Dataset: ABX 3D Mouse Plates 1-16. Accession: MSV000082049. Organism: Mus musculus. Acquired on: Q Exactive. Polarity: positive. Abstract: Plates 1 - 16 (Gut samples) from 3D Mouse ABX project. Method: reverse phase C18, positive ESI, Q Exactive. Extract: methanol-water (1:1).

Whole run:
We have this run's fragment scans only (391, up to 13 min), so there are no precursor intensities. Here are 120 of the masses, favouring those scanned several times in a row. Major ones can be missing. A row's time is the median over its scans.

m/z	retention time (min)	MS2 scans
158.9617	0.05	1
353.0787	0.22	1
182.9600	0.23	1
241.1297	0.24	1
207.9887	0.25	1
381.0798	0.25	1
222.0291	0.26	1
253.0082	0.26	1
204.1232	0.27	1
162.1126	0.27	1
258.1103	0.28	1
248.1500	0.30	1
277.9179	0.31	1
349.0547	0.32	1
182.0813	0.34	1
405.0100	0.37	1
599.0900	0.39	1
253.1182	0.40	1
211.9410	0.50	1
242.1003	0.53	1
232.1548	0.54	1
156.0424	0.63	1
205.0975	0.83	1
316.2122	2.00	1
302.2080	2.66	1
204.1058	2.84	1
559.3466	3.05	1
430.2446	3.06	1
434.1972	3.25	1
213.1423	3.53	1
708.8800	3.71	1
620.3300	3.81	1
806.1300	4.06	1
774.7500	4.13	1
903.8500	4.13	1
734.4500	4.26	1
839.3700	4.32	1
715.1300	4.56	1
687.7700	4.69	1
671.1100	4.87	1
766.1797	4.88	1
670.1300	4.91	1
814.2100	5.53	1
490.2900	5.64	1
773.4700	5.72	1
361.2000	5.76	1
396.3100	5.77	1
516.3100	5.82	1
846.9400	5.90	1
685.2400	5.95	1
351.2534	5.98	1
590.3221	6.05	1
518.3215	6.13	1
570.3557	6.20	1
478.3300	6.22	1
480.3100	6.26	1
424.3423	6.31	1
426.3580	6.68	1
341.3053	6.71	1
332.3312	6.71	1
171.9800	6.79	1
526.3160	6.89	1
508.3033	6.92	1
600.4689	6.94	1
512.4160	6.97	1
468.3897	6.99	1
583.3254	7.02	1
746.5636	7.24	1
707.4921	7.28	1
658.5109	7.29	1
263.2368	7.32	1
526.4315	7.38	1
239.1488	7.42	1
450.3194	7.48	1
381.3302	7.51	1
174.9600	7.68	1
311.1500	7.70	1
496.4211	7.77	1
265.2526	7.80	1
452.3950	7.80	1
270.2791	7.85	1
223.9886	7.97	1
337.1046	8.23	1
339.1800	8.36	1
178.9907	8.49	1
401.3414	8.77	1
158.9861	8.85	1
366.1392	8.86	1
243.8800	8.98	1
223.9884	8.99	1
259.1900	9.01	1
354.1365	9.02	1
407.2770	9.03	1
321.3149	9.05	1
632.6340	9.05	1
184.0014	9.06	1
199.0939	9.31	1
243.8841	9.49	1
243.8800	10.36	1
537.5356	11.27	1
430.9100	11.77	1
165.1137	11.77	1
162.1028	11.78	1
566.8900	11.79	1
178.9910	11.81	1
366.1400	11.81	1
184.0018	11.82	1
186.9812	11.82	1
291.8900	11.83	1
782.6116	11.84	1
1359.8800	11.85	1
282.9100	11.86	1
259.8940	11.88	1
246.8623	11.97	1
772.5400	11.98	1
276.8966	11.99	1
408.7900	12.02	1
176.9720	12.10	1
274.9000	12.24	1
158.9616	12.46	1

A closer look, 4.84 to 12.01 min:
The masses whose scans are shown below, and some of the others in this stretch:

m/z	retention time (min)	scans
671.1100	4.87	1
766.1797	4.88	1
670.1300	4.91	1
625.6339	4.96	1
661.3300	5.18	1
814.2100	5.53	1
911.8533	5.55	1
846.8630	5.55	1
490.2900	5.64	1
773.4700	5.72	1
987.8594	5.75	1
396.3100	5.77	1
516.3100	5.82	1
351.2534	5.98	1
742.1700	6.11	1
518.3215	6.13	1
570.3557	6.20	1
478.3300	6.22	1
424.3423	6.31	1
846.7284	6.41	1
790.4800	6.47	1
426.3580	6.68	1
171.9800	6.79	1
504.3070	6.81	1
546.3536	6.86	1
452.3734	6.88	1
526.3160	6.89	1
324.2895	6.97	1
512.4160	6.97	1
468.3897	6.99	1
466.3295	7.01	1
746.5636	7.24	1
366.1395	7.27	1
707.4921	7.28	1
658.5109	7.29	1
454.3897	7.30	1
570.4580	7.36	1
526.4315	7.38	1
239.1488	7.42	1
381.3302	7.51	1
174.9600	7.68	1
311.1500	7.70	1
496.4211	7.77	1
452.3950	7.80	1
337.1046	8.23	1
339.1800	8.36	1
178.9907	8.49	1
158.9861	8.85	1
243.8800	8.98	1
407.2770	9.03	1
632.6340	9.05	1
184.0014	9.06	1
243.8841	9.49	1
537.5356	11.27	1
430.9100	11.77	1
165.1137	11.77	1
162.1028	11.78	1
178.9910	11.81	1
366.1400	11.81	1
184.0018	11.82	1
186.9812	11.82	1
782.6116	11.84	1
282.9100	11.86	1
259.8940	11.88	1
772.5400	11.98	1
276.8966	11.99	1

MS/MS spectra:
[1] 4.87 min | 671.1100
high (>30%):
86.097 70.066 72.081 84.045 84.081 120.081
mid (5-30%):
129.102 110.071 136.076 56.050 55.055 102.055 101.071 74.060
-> Fragments with one fitting formula: 136.076 C8H10NO+, 129.102 C6H13N2O+, 120.081 C8H10N+, 110.071 C5H8N3+, 102.055 C4H8NO2+, 101.071 C4H9N2O+, 86.097 C5H12N+, 84.081 C5H10N+, 84.045 C4H6NO+, 74.060 C3H8NO+, 72.081 C4H10N+, 70.066 C4H8N+, 56.050 C3H6N+, 55.055 C4H7+.

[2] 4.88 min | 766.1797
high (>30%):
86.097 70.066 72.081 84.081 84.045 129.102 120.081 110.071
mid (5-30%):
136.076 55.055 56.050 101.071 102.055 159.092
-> Fragments with one fitting formula: 159.092 C10H11N2+, 136.076 C8H10NO+, 129.102 C6H13N2O+, 120.081 C8H10N+, 110.071 C5H8N3+, 102.055 C4H8NO2+, 101.071 C4H9N2O+, 86.097 C5H12N+, 84.081 C5H10N+, 84.045 C4H6NO+, 72.081 C4H10N+, 70.066 C4H8N+, 56.050 C3H6N+, 55.055 C4H7+.

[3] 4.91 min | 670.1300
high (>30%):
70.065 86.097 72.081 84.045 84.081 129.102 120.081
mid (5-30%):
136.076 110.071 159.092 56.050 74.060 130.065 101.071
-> Fragments with one fitting formula: 159.092 C10H11N2+, 136.076 C8H10NO+, 130.065 C9H8N+, 129.102 C6H13N2O+, 120.081 C8H10N+, 110.071 C5H8N3+, 101.071 C4H9N2O+, 86.097 C5H12N+, 84.081 C5H10N+, 84.045 C4H6NO+, 74.060 C3H8NO+, 72.081 C4H10N+, 70.065 C4H8N+, 56.050 C3H6N+.

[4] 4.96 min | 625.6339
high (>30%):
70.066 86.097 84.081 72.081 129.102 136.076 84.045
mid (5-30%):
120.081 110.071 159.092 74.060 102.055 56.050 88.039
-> Fragments with one fitting formula: 159.092 C10H11N2+, 136.076 C8H10NO+, 129.102 C6H13N2O+, 120.081 C8H10N+, 110.071 C5H8N3+, 102.055 C4H8NO2+, 88.039 C3H6NO2+, 86.097 C5H12N+, 84.081 C5H10N+, 84.045 C4H6NO+, 74.060 C3H8NO+, 72.081 C4H10N+, 70.066 C4H8N+, 56.050 C3H6N+.

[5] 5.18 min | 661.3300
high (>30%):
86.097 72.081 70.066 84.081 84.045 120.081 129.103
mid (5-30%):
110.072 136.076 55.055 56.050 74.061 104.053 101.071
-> Fragments with one fitting formula: 136.076 C8H10NO+, 129.103 C6H13N2O+, 120.081 C8H10N+, 110.072 C5H8N3+, 101.071 C4H9N2O+, 86.097 C5H12N+, 84.081 C5H10N+, 84.045 C4H6NO+, 74.061 C3H8NO+, 72.081 C4H10N+, 70.066 C4H8N+, 56.050 C3H6N+, 55.055 C4H7+. Ranked ion formulas (unconfirmed): C29H49N4O13+, score 0.09.

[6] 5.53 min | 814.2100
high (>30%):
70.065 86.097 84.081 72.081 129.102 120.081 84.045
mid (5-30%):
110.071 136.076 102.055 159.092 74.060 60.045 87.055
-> Fragments with one fitting formula: 159.092 C10H11N2+, 136.076 C8H10NO+, 129.102 C6H13N2O+, 120.081 C8H10N+, 110.071 C5H8N3+, 102.055 C4H8NO2+, 87.055 C3H7N2O+, 86.097 C5H12N+, 84.081 C5H10N+, 84.045 C4H6NO+, 74.060 C3H8NO+, 72.081 C4H10N+, 70.065 C4H8N+, 60.045 C2H6NO+.

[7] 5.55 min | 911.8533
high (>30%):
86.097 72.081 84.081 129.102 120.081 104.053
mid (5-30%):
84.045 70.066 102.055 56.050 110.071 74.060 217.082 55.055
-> Fragments with one fitting formula: 129.102 C6H13N2O+, 120.081 C8H10N+, 110.071 C5H8N3+, 102.055 C4H8NO2+, 86.097 C5H12N+, 84.081 C5H10N+, 84.045 C4H6NO+, 74.060 C3H8NO+, 72.081 C4H10N+, 70.066 C4H8N+, 56.050 C3H6N+, 55.055 C4H7+.

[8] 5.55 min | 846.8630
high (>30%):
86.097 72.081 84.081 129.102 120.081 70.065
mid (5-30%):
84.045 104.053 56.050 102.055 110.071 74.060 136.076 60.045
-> Fragments with one fitting formula: 136.076 C8H10NO+, 129.102 C6H13N2O+, 120.081 C8H10N+, 110.071 C5H8N3+, 102.055 C4H8NO2+, 86.097 C5H12N+, 84.081 C5H10N+, 84.045 C4H6NO+, 74.060 C3H8NO+, 72.081 C4H10N+, 70.065 C4H8N+, 60.045 C2H6NO+, 56.050 C3H6N+.

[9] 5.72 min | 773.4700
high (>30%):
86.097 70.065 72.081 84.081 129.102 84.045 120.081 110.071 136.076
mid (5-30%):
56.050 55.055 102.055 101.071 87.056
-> Fragments with one fitting formula: 136.076 C8H10NO+, 129.102 C6H13N2O+, 120.081 C8H10N+, 110.071 C5H8N3+, 102.055 C4H8NO2+, 101.071 C4H9N2O+, 87.056 C3H7N2O+, 86.097 C5H12N+, 84.081 C5H10N+, 84.045 C4H6NO+, 72.081 C4H10N+, 70.065 C4H8N+, 56.050 C3H6N+, 55.055 C4H7+.

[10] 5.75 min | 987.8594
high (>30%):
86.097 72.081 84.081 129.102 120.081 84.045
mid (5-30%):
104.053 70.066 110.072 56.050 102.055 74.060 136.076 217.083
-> Fragments with one fitting formula: 136.076 C8H10NO+, 129.102 C6H13N2O+, 120.081 C8H10N+, 102.055 C4H8NO2+, 86.097 C5H12N+, 84.081 C5H10N+, 84.045 C4H6NO+, 74.060 C3H8NO+, 72.081 C4H10N+, 70.066 C4H8N+, 56.050 C3H6N+.

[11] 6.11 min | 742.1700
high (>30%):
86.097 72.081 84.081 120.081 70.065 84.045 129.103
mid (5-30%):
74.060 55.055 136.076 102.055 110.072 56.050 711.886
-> Fragments with one fitting formula: 136.076 C8H10NO+, 129.103 C6H13N2O+, 120.081 C8H10N+, 110.072 C5H8N3+, 102.055 C4H8NO2+, 86.097 C5H12N+, 84.081 C5H10N+, 84.045 C4H6NO+, 74.060 C3H8NO+, 72.081 C4H10N+, 70.065 C4H8N+, 56.050 C3H6N+, 55.055 C4H7+.

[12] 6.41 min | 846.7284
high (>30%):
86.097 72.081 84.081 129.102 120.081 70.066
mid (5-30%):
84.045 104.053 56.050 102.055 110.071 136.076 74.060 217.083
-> Fragments with one fitting formula: 136.076 C8H10NO+, 129.102 C6H13N2O+, 120.081 C8H10N+, 110.071 C5H8N3+, 102.055 C4H8NO2+, 86.097 C5H12N+, 84.081 C5H10N+, 84.045 C4H6NO+, 74.060 C3H8NO+, 72.081 C4H10N+, 70.066 C4H8N+, 56.050 C3H6N+.

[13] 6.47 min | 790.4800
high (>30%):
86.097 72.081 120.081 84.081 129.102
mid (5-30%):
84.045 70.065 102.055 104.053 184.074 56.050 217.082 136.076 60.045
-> Fragments with one fitting formula: 136.076 C8H10NO+, 129.102 C6H13N2O+, 120.081 C8H10N+, 102.055 C4H8NO2+, 86.097 C5H12N+, 84.081 C5H10N+, 84.045 C4H6NO+, 72.081 C4H10N+, 70.065 C4H8N+, 60.045 C2H6NO+, 56.050 C3H6N+.

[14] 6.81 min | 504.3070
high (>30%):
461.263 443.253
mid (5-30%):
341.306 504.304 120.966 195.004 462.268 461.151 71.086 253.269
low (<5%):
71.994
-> Lipid LPE 18:0 (C23H48NO7P, [M+Na]+), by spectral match.
Peak assignments:
504.304 precursor
461.263 C21H43NaO7P+ loss of C2H5N
443.253 C21H41NaO6P+ loss of C2H7NO
341.306 C21H41O3+ loss of C2H7NNaO4P
195.004 C3H9NaO6P+

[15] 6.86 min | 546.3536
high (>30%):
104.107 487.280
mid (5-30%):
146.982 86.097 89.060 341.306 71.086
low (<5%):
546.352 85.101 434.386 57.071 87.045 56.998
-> [M+Na]+ of LPC 18:0, C26H54NO7P; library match, given at the level the spectrum supports.
Peak assignments:
546.352 precursor
487.280 C23H45NaO7P+ loss of C3H9N
341.306 C21H41O3+
146.982 C2H5NaO4P+
104.107 C5H14NO+
86.097 C5H12N+
85.101 C6H13+
71.086 C5H11+
57.071 C4H9+

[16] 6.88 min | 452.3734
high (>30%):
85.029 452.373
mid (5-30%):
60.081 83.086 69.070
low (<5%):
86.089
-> Ion formula C27H50NO4+; adduct and structure open.
Peak assignments:
452.373 precursor
85.029 C4H5O2+
83.086 C6H11+
69.070 C5H9+
60.081 C3H10N+

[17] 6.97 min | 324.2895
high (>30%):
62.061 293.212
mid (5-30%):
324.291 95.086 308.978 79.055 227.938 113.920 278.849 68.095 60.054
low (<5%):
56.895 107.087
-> [M+H]+ of NAE 18:2, C20H37NO2 (rule-based lipid annotation).
Peak assignments:
324.291 precursor
107.087 C8H11+
95.086 C7H11+
79.055 C6H7+
62.061 C2H8NO+

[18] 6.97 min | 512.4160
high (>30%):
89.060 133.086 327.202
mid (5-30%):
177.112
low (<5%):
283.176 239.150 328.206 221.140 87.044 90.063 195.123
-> Likely formula C26H54O8 ([M+NH4]+, ion C26H58NO8+).
Peak assignments:
327.202 C14H31O8+ loss of C12H27N
283.176 C12H27O7+
177.112 C8H17O4+
133.086 C6H13O3+
89.060 C4H9O2+

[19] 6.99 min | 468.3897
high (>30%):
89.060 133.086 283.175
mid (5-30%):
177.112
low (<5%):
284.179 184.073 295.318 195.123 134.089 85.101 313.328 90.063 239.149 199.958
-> Likely formula C24H50O7 ([M+NH4]+, ion C24H54NO7+).
Chance of each structure for C24H50O7 [M+NH4]+:
0.15 Hexaethylene glycol monododecyl ether, CCCCCCCCCCCCOCCOCCOCCOCCOCCOCCO
0.05 CCCCCCCCCCC(C)OCCOCCOCCOCCOCCOCCO (in silico)
0.04 CCCCCCCC(CCCC)OCCOCCOCCOCCOCCOCCO
0.76 something else
Peak assignments:
283.175 C12H27O7+ loss of C12H27N

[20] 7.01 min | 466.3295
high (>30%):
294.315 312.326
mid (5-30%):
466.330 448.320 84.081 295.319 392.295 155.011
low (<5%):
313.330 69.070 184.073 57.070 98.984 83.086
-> Likely formula C23H48NO6P ([M+H]+, ion C23H49NO6P+). Likely class: Glycerophospholipids.
Chance of each structure for C23H48NO6P [M+H]+:
0.09 CCCCCCCCC=CCCCCCCCCNCCOP(=O)(O)OCC(O)CO (in silico)
0.91 something else
Peak assignments:
466.330 precursor
448.320 C23H47NO5P+ loss of H2O
312.326 C20H42NO+ loss of C3H7O5P
294.315 C20H40N+ loss of C3H9O6P
155.011 C3H8O5P+
84.081 C5H10N+

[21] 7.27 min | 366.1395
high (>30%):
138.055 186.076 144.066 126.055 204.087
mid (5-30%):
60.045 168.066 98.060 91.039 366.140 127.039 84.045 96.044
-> Ion formula C14H24NO10+; adduct and structure open. Likely class: Organooxygen compounds.
Peak assignments:
366.140 precursor
204.087 C8H14NO5+ loss of C6H10O5
186.076 C8H12NO4+ loss of C6H12O6
168.066 C8H10NO3+ loss of C6H14O7
144.066 C6H10NO3+
138.055 C7H8NO2+
127.039 C6H7O3+
126.055 C6H8NO2+
98.060 C5H8NO+
96.044 C5H6NO+
91.039 C3H7O3+
84.045 C4H6NO+
60.045 C2H6NO+

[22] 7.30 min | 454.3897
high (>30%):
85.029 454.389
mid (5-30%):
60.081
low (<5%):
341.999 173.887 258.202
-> Ion formula C27H52NO4+; adduct and structure open.
Peak assignments:
454.389 precursor
85.029 C4H5O2+
60.081 C3H10N+

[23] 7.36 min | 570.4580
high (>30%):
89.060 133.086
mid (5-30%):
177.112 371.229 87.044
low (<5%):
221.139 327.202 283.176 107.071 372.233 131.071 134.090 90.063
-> Likely formula C29H60O9 ([M+NH4]+, ion C29H64NO9+). Likely class: Organooxygen compounds.
Chance of each structure for C29H60O9 [M+NH4]+:
0.26 CCCCCCCCCCCC(C)OCCOCCOCCOCCOCCOCCOCCOCCO
0.14 CCCCCCCCCCCCCOCCOCCOCCOCCOCCOCCOCCOCCO
0.04 CCCCCCCCCCC(CC)OCCOCCOCCOCCOCCOCCOCCOCCO (in silico)
0.03 CCCCCCC(CCCCCC)OCCOCCOCCOCCOCCOCCOCCOCCO (in silico)
0.53 something else
Peak assignments:
371.229 C16H35O9+ loss of C13H29N
177.112 C8H17O4+
133.086 C6H13O3+
89.060 C4H9O2+
87.044 C4H7O2+

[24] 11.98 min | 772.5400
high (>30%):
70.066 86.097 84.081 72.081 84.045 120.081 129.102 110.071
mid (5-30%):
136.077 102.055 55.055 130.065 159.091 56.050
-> Fragments with one fitting formula: 136.077 C8H10NO+, 130.065 C9H8N+, 129.102 C6H13N2O+, 120.081 C8H10N+, 110.071 C5H8N3+, 102.055 C4H8NO2+, 86.097 C5H12N+, 84.081 C5H10N+, 84.045 C4H6NO+, 72.081 C4H10N+, 70.066 C4H8N+, 56.050 C3H6N+, 55.055 C4H7+.

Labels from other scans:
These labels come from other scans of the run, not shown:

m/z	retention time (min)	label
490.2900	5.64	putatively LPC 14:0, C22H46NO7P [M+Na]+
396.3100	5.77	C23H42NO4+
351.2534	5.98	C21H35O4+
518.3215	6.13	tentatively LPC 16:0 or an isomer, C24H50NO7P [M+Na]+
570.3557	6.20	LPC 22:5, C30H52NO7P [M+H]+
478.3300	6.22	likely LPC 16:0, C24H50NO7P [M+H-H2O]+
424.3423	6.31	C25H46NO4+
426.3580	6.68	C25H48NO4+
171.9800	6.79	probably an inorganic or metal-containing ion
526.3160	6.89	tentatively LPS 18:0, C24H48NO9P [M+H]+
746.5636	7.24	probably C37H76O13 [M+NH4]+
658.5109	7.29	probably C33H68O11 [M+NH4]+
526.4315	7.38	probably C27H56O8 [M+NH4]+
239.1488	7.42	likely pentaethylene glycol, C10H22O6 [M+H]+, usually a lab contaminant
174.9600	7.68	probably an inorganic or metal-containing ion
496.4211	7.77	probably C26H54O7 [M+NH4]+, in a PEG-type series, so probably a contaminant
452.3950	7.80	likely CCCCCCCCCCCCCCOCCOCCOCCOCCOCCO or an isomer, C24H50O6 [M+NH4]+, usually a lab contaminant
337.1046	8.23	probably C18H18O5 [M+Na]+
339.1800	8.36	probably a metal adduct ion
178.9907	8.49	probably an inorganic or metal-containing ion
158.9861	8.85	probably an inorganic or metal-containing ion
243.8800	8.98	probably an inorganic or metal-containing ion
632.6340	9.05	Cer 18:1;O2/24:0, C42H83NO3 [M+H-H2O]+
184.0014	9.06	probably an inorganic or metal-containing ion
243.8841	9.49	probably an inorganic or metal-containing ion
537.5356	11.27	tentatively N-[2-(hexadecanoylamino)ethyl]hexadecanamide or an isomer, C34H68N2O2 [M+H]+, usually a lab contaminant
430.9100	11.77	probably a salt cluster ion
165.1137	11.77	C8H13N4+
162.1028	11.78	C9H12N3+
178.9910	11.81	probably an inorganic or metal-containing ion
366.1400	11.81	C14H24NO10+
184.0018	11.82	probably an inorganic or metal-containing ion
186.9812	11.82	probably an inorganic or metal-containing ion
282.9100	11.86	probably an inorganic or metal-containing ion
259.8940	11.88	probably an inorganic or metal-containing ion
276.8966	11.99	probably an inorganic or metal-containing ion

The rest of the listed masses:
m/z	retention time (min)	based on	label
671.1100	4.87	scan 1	unlabelled
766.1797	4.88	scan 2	unlabelled
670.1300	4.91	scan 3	unlabelled
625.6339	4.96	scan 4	unlabelled
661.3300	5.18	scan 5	unlabelled
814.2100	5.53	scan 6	unlabelled
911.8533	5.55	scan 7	unlabelled
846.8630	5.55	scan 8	unlabelled
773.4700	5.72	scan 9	unlabelled
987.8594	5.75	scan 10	unlabelled
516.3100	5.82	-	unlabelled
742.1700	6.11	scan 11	unlabelled
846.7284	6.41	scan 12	unlabelled
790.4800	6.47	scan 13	unlabelled
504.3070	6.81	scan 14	putatively LPE 18:0, C23H48NO7P [M+Na]+
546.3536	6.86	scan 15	putatively LPC 18:0, C26H54NO7P [M+Na]+
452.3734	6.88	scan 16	C27H50NO4+
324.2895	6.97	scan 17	NAE 18:2, C20H37NO2 [M+H]+
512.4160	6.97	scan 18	probably C26H54O8 [M+NH4]+, in a PEG-type series, so probably a contaminant
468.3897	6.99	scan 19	probably C24H50O7 [M+NH4]+, in a PEG-type series, so probably a contaminant
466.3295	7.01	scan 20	probably C23H48NO6P [M+H]+
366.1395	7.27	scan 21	C14H24NO10+
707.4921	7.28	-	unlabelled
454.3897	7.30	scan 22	C27H52NO4+
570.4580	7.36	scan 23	probably C29H60O9 [M+NH4]+
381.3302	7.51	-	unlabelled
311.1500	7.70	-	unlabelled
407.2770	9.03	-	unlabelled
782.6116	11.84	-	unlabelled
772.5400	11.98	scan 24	unlabelled